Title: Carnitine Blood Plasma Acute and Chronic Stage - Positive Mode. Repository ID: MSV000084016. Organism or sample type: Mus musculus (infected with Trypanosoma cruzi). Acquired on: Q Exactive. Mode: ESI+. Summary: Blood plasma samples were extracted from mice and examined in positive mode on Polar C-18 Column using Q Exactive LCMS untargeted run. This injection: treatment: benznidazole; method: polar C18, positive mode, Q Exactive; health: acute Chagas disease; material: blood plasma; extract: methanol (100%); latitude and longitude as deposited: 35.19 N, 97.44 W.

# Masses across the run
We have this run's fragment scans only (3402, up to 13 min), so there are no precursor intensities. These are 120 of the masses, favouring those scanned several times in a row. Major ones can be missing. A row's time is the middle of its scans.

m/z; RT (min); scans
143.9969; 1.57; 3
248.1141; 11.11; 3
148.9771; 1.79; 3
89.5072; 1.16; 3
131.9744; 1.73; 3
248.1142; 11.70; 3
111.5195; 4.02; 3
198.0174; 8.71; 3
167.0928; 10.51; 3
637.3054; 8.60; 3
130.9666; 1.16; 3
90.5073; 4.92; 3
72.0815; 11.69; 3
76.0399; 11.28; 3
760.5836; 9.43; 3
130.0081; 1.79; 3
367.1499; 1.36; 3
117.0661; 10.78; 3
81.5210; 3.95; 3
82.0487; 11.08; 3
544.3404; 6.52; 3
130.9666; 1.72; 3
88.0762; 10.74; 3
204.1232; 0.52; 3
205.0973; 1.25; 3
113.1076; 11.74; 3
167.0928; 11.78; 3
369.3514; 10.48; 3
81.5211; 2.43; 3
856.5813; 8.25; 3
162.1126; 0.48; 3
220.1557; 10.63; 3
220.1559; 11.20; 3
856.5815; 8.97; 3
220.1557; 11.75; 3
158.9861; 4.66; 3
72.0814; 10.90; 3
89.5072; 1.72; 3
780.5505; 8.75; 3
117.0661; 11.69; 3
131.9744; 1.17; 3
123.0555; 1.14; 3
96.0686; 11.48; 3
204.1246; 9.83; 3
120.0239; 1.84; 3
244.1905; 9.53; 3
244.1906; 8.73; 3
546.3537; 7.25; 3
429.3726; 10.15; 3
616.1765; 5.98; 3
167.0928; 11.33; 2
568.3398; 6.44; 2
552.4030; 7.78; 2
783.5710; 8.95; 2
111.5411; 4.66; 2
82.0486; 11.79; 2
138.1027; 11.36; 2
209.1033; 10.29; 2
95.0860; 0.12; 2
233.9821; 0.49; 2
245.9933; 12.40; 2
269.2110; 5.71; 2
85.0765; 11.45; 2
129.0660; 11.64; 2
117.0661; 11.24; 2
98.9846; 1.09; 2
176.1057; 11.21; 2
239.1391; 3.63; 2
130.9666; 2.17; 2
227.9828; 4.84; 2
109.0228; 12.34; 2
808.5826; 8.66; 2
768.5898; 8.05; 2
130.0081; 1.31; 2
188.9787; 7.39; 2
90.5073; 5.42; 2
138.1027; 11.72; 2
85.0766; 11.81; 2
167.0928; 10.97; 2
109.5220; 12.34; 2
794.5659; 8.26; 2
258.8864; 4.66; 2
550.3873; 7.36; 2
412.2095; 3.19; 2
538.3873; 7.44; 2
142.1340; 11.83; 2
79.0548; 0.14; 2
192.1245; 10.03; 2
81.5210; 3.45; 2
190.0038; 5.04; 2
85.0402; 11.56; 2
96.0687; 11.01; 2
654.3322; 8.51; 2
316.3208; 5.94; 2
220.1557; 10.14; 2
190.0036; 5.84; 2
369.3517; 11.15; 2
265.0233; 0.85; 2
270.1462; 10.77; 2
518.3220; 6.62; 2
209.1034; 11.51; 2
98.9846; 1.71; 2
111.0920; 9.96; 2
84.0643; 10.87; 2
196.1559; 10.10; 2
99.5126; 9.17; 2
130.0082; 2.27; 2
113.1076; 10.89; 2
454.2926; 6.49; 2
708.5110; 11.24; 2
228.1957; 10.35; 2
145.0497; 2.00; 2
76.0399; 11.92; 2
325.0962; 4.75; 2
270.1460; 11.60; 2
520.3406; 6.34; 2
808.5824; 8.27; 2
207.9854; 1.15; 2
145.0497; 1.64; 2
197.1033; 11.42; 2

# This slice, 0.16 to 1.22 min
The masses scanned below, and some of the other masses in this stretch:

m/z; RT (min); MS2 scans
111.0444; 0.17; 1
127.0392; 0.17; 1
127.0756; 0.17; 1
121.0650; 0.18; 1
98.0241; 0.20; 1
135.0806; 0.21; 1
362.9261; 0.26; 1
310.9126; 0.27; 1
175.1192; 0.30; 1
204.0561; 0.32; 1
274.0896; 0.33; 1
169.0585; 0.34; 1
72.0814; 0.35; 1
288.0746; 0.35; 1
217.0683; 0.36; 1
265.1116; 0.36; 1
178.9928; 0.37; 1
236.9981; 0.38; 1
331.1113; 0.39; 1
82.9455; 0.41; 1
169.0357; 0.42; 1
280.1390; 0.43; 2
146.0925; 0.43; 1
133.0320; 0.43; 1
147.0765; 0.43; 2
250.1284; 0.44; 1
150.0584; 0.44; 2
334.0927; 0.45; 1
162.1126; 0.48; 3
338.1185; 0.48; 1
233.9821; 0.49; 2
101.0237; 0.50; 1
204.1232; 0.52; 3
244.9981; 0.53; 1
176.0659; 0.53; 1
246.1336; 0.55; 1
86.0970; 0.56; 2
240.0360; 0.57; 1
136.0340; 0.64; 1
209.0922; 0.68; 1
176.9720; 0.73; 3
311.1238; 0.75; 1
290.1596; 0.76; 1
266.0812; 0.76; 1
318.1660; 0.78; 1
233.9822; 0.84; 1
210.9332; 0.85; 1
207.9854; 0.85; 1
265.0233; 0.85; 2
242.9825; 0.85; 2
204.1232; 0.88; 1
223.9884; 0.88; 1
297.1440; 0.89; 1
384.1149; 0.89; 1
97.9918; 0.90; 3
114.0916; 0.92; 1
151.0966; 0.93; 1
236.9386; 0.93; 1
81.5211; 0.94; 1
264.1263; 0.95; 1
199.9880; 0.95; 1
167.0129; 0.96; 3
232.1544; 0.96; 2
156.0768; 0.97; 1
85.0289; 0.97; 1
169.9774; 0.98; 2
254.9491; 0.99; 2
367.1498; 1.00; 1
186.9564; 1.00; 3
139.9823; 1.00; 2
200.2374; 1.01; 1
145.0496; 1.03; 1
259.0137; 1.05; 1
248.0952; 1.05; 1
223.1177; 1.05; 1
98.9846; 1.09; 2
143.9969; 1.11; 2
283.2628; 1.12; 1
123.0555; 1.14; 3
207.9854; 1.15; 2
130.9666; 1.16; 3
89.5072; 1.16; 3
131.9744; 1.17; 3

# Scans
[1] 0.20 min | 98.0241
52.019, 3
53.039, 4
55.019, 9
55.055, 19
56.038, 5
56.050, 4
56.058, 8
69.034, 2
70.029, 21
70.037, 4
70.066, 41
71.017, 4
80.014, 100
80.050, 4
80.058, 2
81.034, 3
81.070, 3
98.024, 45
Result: Composition C4H4NO2+; not identified further.
Peak assignments:
  m/z 55.019 C3H3O+
  m/z 70.029 C3H4NO+
  m/z 80.014 C4H2NO+
  m/z 98.024 C4H4NO2+ precursor

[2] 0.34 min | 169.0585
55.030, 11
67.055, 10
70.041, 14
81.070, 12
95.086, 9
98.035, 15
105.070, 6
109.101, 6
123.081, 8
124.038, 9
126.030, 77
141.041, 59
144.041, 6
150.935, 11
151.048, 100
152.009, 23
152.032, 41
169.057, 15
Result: Likely formula C5H10N2O3 ([M+Na]+, ion C5H10N2NaO3+). Likely class: Carboxylic acids and derivatives.
Candidates for C5H10N2O3 [M+Na]+, with the chance of each:
  Glutamine, NC(=O)CCC(N)C(=O)O, p=0.43
  other, p=0.57
Peak assignments:
  m/z 55.030 C2H3N2+
  m/z 67.055 C5H7+
  m/z 124.038 C4H7NNaO2+
  m/z 151.048 C5H8N2NaO2+
  m/z 152.032 C5H7NNaO3+

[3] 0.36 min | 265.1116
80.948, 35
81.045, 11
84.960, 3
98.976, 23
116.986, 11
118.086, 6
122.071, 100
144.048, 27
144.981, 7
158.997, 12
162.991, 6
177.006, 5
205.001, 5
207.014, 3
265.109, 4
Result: Composition C12H17N4OS+; not identified further. Likely class: Diazines.
Peak assignments:
  m/z 81.045 C4H5N2+
  m/z 122.071 C6H8N3+
  m/z 144.048 C6H10NOS+

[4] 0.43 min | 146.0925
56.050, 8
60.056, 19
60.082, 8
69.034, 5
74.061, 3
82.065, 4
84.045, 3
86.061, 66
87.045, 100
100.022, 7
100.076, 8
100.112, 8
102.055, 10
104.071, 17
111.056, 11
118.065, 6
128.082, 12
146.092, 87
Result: Likely formula C5H11N3O2 ([M+H]+, ion C5H12N3O2+). Likely class: Carboxylic acids and derivatives.
Peak assignments:
  m/z 56.050 C3H6N+
  m/z 60.082 C3H10N+
  m/z 69.034 C4H5O+
  m/z 86.061 C4H8NO+
  m/z 87.045 C4H7O2+
  m/z 102.055 C4H8NO2+
  m/z 104.071 C4H10NO2+
  m/z 111.056 C5H7N2O+
  m/z 128.082 C5H10N3O+
  m/z 146.092 C5H12N3O2+ precursor

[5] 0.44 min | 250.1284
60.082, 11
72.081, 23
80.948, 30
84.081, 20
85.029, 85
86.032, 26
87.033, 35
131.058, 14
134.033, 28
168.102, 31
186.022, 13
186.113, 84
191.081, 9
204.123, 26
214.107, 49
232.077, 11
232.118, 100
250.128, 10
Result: Lipid: CAR 3:0;O2 (C10H19NO6, [M+H]+). The places of the oxygens and of any double bond are not determined.
Peak assignments:
  m/z 60.082 C3H10N+
  m/z 72.081 C4H10N+
  m/z 84.081 C5H10N+
  m/z 85.029 C4H5O2+
  m/z 168.102 C9H14NO2+
  m/z 186.113 C9H16NO3+
  m/z 204.123 C9H18NO4+
  m/z 214.107 C10H16NO4+
  m/z 232.118 C10H18NO5+
  m/z 250.128 C10H20NO6+ precursor

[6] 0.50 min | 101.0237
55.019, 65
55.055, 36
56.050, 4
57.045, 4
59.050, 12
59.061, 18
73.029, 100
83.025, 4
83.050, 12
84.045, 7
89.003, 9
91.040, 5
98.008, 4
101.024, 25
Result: Composition C4H5O3+; not identified further.
Peak assignments:
  m/z 55.019 C3H3O+
  m/z 73.029 C3H5O2+
  m/z 101.024 C4H5O3+ precursor

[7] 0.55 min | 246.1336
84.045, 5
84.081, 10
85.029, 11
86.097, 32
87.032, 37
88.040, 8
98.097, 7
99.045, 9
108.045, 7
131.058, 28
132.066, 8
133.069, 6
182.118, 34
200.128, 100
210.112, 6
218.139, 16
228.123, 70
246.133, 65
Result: Composition C11H20NO5+; not identified further. Likely class: Carboxylic acids and derivatives.
Peak assignments:
  m/z 84.045 C4H6NO+
  m/z 84.081 C5H10N+
  m/z 85.029 C4H5O2+
  m/z 86.097 C5H12N+
  m/z 88.040 C3H6NO2+
  m/z 98.097 C6H12N+
  m/z 99.045 C5H7O2+
  m/z 108.045 C6H6NO+
  m/z 132.066 C5H10NO3+
  m/z 182.118 C10H16NO2+
  m/z 200.128 C10H18NO3+
  m/z 210.112 C11H16NO3+
  m/z 218.139 C10H20NO4+
  m/z 228.123 C11H18NO4+
  m/z 246.133 C11H20NO5+ precursor

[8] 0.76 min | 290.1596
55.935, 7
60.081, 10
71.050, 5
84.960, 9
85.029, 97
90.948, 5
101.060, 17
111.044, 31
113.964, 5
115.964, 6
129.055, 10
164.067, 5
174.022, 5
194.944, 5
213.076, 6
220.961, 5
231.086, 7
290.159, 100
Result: Lipid: CAR 6:1;O2 (C13H23NO6, [M+H]+). The places of the oxygens and of any double bond are not determined.
Peak assignments:
  m/z 60.081 C3H10N+
  m/z 71.050 C4H7O+
  m/z 85.029 C4H5O2+
  m/z 101.060 C5H9O2+
  m/z 111.044 C6H7O2+
  m/z 129.055 C6H9O3+
  m/z 213.076 C10H13O5+
  m/z 231.086 C10H15O6+
  m/z 290.159 C13H24NO6+ precursor

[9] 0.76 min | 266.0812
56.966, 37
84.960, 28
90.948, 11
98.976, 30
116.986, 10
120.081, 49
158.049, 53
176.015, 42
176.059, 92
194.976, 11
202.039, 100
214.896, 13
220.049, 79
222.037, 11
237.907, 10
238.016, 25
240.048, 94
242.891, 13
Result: Small ions: 120.081 C8H10N+. Often a marker: 120.081 (phenylalanine immonium); isomers are possible. No confident formula. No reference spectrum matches.

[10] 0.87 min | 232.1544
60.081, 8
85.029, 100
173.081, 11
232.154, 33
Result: Composition C11H22NO4+; not identified further. Likely class: Fatty Acyls.
Peak assignments:
  m/z 60.081 C3H10N+
  m/z 85.029 C4H5O2+
  m/z 173.081 C8H13O4+
  m/z 232.154 C11H22NO4+ precursor

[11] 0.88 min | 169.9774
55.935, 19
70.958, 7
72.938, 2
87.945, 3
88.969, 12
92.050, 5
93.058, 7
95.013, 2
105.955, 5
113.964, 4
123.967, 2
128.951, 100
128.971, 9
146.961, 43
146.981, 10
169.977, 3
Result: Reads as inorganic or metal-containing ion.

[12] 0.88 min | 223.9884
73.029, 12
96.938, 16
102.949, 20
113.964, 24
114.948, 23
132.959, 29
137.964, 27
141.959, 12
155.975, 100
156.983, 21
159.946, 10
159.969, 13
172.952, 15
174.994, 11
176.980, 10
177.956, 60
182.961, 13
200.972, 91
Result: Reads as inorganic or metal-containing ion.

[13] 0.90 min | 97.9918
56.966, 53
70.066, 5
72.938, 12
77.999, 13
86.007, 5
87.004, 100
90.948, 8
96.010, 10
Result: Reads as inorganic or metal-containing ion.

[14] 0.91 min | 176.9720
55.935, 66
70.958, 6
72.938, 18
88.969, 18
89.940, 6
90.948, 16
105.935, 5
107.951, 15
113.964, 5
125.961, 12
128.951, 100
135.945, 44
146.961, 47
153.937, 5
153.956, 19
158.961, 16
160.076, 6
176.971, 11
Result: Reads as inorganic or metal-containing ion.

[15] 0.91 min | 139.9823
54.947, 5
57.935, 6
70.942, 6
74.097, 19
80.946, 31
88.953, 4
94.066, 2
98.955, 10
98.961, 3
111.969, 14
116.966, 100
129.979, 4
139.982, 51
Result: Reads as inorganic or metal-containing ion.

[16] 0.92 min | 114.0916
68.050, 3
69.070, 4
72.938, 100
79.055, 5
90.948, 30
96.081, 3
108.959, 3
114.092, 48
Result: Tentative composition C6H12NO+. Much of the strong signal is not assigned to this ion.

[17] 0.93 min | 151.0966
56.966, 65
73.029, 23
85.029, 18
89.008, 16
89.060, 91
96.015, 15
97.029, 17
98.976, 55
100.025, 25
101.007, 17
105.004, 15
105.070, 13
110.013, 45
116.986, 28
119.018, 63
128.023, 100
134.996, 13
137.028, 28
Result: Composition C6H15O4+; not identified further. Much of the strong signal is not assigned to this ion.

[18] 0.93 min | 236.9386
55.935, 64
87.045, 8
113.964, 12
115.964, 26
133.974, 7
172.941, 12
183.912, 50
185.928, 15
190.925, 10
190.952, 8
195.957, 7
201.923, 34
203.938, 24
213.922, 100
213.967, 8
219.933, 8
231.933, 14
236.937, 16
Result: Reads as inorganic or metal-containing ion.

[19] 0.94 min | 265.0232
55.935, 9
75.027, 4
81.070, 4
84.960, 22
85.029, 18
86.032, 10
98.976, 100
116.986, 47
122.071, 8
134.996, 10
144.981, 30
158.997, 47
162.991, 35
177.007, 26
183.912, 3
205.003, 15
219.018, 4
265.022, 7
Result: Probably not a sample metabolite as such: calcium adduct ion, CaC7H13O8+.

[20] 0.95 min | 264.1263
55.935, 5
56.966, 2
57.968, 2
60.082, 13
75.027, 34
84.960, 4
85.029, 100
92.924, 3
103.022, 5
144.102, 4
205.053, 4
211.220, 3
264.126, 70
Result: Composition C11H22NO4S+; not identified further. Likely class: Fatty Acyls.
Peak assignments:
  m/z 60.082 C3H10N+
  m/z 75.027 C3H7S+
  m/z 85.029 C4H5O2+
  m/z 103.022 C4H7OS+
  m/z 205.053 C8H13O4S+
  m/z 264.126 C11H22NO4S+ precursor

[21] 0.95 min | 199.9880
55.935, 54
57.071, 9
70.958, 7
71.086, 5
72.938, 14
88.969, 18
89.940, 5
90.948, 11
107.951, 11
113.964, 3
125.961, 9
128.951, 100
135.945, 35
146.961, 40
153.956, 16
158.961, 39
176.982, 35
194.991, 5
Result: Reads as inorganic or metal-containing ion.

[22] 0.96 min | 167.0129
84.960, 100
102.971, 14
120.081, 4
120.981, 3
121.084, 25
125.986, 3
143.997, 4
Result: Reads as inorganic or metal-containing ion. A better scan would help confirm this.

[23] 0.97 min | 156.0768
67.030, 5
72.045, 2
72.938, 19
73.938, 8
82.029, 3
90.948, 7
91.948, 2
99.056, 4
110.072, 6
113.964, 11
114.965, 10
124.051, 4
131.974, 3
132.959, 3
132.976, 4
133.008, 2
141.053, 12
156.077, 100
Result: Likely formula C6H9N3O2 ([M+H]+, ion C6H10N3O2+).

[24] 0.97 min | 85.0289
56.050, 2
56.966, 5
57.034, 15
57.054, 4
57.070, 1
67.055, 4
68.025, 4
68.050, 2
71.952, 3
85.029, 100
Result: Tentative composition C4H5O2+.

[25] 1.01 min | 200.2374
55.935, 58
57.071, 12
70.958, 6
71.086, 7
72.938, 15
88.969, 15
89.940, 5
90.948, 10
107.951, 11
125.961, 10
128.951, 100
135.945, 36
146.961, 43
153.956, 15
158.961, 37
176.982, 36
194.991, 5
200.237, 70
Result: Tentative composition C13H30N+. The call may need more than this one scan. Much of the strong signal is not assigned to this ion.

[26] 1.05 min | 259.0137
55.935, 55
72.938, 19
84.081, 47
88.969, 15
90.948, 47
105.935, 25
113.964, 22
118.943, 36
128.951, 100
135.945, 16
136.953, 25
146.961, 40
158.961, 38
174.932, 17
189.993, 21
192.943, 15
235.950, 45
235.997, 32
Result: Reads as inorganic or metal-containing ion.

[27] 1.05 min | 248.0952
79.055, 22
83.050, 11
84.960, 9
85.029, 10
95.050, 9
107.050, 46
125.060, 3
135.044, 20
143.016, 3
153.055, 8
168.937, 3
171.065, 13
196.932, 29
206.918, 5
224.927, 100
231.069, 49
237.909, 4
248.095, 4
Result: Composition C10H18NO4S+; not identified further.
Peak assignments:
  m/z 79.055 C6H7+
  m/z 83.050 C5H7O+
  m/z 85.029 C4H5O2+
  m/z 95.050 C6H7O+
  m/z 107.050 C7H7O+
  m/z 135.044 C8H7O2+
  m/z 153.055 C8H9O3+
  m/z 171.065 C8H11O4+
  m/z 231.069 C10H15O4S+
  m/z 248.095 C10H18NO4S+ precursor

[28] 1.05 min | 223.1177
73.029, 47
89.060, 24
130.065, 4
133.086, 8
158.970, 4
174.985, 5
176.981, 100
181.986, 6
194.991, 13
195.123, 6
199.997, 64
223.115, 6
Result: Composition C9H19O6+; not identified further. Much of the strong signal is not assigned to this ion.

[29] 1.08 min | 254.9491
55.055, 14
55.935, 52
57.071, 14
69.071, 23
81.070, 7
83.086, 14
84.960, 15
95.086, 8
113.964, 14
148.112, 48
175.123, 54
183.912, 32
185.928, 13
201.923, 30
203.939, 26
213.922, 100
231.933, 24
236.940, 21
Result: Probably not a sample metabolite as such: iron adduct ion, FeC4H9NO6S+.

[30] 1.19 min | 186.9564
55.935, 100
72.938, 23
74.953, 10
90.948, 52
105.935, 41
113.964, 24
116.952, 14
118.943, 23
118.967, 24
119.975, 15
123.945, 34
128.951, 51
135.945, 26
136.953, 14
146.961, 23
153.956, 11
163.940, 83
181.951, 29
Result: Reads as inorganic or metal-containing ion.

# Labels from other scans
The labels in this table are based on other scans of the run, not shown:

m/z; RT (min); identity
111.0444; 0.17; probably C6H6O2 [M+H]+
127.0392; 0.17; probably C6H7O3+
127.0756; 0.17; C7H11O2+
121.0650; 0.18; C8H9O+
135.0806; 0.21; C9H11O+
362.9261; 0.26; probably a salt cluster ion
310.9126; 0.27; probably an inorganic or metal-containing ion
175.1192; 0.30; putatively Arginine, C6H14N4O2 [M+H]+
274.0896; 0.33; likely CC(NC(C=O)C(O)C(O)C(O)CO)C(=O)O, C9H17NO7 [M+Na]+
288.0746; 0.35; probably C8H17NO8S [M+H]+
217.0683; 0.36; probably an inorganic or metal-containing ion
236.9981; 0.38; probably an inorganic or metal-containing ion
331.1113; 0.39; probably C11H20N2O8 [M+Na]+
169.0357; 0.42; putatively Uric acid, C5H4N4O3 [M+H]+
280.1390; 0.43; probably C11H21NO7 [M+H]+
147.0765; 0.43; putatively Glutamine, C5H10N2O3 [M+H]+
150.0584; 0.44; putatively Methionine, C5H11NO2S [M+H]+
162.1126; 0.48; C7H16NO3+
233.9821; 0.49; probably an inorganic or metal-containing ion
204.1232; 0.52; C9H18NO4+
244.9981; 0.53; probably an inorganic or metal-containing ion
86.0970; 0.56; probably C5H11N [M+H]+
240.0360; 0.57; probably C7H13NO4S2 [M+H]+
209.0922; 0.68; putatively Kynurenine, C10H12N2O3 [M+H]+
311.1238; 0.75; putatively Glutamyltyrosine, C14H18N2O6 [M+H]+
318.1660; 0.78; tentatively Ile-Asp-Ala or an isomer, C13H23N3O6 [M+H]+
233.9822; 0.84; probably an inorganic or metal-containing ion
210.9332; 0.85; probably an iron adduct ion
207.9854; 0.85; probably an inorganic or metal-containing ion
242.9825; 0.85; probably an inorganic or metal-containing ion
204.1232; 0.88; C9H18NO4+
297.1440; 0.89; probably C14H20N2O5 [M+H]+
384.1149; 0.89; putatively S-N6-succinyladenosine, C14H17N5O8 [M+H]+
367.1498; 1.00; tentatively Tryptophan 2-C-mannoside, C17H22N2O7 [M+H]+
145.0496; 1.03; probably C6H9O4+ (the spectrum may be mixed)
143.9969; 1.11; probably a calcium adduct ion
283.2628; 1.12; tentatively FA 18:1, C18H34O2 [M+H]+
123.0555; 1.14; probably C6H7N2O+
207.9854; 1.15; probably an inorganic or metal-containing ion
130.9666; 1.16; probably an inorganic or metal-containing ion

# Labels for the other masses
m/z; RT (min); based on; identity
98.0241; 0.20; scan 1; C4H4NO2+
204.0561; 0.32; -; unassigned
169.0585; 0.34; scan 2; probably C5H10N2O3 [M+Na]+
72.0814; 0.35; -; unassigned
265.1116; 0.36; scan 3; C12H17N4OS+
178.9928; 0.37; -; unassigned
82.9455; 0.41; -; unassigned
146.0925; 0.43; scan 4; probably C5H11N3O2 [M+H]+
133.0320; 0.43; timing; probably [M+H-NH3]+ of the molecule that gives 150.0584 (putatively Methionine)
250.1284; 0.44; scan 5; CAR 3:0;O2, C10H19NO6 [M+H]+
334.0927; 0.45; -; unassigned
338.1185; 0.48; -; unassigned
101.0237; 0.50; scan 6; C4H5O3+
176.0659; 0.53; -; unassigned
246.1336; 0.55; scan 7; C11H20NO5+
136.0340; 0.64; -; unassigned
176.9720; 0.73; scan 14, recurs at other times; probably an inorganic or metal-containing ion (perhaps background, or a peak's tail)
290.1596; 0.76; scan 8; CAR 6:1;O2, C13H23NO6 [M+H]+
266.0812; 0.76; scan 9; unassigned
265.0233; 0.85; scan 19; probably a calcium adduct ion
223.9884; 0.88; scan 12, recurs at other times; probably an inorganic or metal-containing ion (perhaps background, or a peak's tail)
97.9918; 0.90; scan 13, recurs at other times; probably an inorganic or metal-containing ion (perhaps background, or a peak's tail)
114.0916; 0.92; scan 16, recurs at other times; tentatively C6H12NO+ (the spectrum may be mixed) (perhaps background, or a peak's tail)
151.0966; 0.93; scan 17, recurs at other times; probably C6H15O4+ (the spectrum may be mixed) (perhaps background, or a peak's tail)
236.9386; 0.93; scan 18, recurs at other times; probably an inorganic or metal-containing ion (perhaps background, or a peak's tail)
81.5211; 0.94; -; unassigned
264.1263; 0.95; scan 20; C11H22NO4S+
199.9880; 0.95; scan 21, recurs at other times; probably an inorganic or metal-containing ion (perhaps background, or a peak's tail)
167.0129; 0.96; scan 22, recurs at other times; probably an inorganic or metal-containing ion (perhaps background, or a peak's tail)
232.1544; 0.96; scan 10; C11H22NO4+
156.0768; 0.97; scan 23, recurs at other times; probably C6H9N3O2 [M+H]+ (perhaps background, or a peak's tail)
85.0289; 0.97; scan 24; tentatively C4H5O2+
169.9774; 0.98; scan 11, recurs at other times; probably an inorganic or metal-containing ion (perhaps background, or a peak's tail)
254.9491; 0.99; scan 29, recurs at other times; probably an iron adduct ion (perhaps background, or a peak's tail)
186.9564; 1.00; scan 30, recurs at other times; probably an inorganic or metal-containing ion (perhaps background, or a peak's tail)
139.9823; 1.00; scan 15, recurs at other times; probably an inorganic or metal-containing ion (perhaps background, or a peak's tail)
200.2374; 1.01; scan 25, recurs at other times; tentatively C13H30N+ (the spectrum may be mixed) (perhaps background, or a peak's tail)
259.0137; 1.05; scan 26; probably an inorganic or metal-containing ion
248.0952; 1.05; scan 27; C10H18NO4S+
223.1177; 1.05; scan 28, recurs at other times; probably C9H19O6+ (the spectrum may be mixed) (perhaps background, or a peak's tail)
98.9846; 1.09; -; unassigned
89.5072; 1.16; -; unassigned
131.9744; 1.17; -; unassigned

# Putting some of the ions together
- At 0.44 min, 2 masses probably come from one molecule, putatively Methionine (C5H11NO2S): 150.0584 [M+H]+ and 133.0320 [M+H-NH3]+.